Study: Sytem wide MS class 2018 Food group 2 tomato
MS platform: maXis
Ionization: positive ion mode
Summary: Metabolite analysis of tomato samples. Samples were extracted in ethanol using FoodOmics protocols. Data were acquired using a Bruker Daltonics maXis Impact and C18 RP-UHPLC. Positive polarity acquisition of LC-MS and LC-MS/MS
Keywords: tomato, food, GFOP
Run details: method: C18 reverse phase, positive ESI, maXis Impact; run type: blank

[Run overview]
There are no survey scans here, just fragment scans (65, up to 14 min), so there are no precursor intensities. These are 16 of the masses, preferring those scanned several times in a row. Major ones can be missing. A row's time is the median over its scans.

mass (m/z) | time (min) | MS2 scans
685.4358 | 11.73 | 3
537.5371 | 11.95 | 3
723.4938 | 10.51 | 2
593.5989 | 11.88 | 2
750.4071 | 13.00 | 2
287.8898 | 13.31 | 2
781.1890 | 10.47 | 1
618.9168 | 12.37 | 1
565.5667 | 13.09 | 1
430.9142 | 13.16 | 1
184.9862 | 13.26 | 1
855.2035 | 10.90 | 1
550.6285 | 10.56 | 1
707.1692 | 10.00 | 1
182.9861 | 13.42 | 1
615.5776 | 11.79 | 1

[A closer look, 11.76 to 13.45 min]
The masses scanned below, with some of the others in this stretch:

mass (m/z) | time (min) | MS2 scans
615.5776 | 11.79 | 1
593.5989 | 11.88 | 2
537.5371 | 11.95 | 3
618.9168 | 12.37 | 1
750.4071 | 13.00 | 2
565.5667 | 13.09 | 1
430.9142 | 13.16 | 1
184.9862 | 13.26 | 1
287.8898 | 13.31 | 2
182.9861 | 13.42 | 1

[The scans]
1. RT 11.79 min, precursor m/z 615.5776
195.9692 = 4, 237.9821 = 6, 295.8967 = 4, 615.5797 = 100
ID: Reads as inorganic or metal-containing ion.

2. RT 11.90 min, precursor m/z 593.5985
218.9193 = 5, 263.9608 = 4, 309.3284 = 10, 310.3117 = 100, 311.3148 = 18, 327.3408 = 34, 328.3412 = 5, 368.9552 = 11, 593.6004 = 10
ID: [M+H]+ of C38H76N2O2; probably CCCCCCCCCCCCCCCCCC(=O)NCCNC(=O)CCCCCCCCCCCCCCCCC or a near isomer. Class: Fatty Acyls.
Annotated peaks:
309.3284 C20H41N2+
310.3117 C20H40NO+
593.6004 precursor

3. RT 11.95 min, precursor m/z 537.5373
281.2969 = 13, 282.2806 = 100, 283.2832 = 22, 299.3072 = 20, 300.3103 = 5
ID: [M+H]+ of C34H68N2O2; a weak lead is N-[2-(hexadecanoylamino)ethyl]hexadecanamide, CCCCCCCCCCCCCCCC(=O)NCCNC(=O)CCCCCCCCCCCCCCC or something close to it. Class: Fatty Acyls.
Annotated peaks:
281.2969 C18H37N2+
282.2806 C18H36NO+
299.3072 C18H39N2O+

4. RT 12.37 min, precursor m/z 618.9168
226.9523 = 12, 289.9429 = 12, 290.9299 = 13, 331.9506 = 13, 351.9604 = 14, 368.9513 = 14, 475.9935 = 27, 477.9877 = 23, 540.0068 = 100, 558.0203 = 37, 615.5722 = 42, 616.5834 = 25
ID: Reads as inorganic or metal-containing ion. This scan alone may not settle the call.

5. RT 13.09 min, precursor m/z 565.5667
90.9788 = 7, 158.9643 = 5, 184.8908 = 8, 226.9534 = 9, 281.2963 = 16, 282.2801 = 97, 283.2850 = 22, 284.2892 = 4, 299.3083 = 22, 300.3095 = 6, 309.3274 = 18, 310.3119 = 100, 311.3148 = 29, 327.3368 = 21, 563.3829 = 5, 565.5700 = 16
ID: [M+H]+ of C36H72N2O2; probably N-[2-(hexadecanoylamino)ethyl]octadecanamide, CCCCCCCCCCCCCCCCCC(=O)NCCNC(=O)CCCCCCCCCCCCCCC or a near isomer. Class: Fatty Acyls.
Annotated peaks:
281.2963 C18H37N2+
282.2801 C18H36NO+
309.3274 C20H41N2+
310.3119 C20H40NO+
327.3368 C20H43N2O+
565.5700 precursor

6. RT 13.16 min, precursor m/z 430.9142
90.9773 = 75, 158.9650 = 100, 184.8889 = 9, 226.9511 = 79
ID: Reads as salt cluster ion.

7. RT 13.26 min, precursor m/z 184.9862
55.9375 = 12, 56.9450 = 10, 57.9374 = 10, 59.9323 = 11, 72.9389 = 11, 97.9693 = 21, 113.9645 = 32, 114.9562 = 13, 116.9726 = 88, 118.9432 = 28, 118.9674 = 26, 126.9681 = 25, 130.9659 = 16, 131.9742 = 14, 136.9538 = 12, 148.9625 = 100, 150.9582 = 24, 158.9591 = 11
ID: Reads as inorganic or metal-containing ion.

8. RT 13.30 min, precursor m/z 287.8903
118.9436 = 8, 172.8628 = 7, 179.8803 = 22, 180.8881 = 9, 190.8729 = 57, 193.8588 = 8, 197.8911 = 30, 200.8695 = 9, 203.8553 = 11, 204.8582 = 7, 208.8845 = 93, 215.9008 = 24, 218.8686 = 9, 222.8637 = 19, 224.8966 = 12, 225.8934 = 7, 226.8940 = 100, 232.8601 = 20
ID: Reads as inorganic or metal-containing ion.

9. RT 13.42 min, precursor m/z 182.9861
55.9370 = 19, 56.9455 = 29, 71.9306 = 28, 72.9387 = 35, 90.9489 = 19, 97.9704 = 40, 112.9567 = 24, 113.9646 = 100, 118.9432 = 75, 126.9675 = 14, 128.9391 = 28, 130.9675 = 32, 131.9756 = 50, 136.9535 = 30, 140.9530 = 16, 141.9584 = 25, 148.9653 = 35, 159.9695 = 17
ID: Reads as inorganic or metal-containing ion.

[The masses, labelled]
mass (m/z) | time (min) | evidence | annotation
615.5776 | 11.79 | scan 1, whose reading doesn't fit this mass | unlabelled
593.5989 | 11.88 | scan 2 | likely CCCCCCCCCCCCCCCCCC(=O)NCCNC(=O)CCCCCCCCCCCCCCCCC or an isomer, C38H76N2O2 [M+H]+, usually a lab contaminant
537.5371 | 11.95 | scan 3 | tentatively N-[2-(hexadecanoylamino)ethyl]hexadecanamide or an isomer, C34H68N2O2 [M+H]+, usually a lab contaminant
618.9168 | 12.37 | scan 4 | probably an inorganic or metal-containing ion
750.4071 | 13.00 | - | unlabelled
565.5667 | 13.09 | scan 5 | likely N-[2-(hexadecanoylamino)ethyl]octadecanamide or an isomer, C36H72N2O2 [M+H]+, usually a lab contaminant
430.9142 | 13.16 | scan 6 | probably a salt cluster ion
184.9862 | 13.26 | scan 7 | probably an inorganic or metal-containing ion
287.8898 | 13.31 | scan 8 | probably an inorganic or metal-containing ion
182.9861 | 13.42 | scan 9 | probably an inorganic or metal-containing ion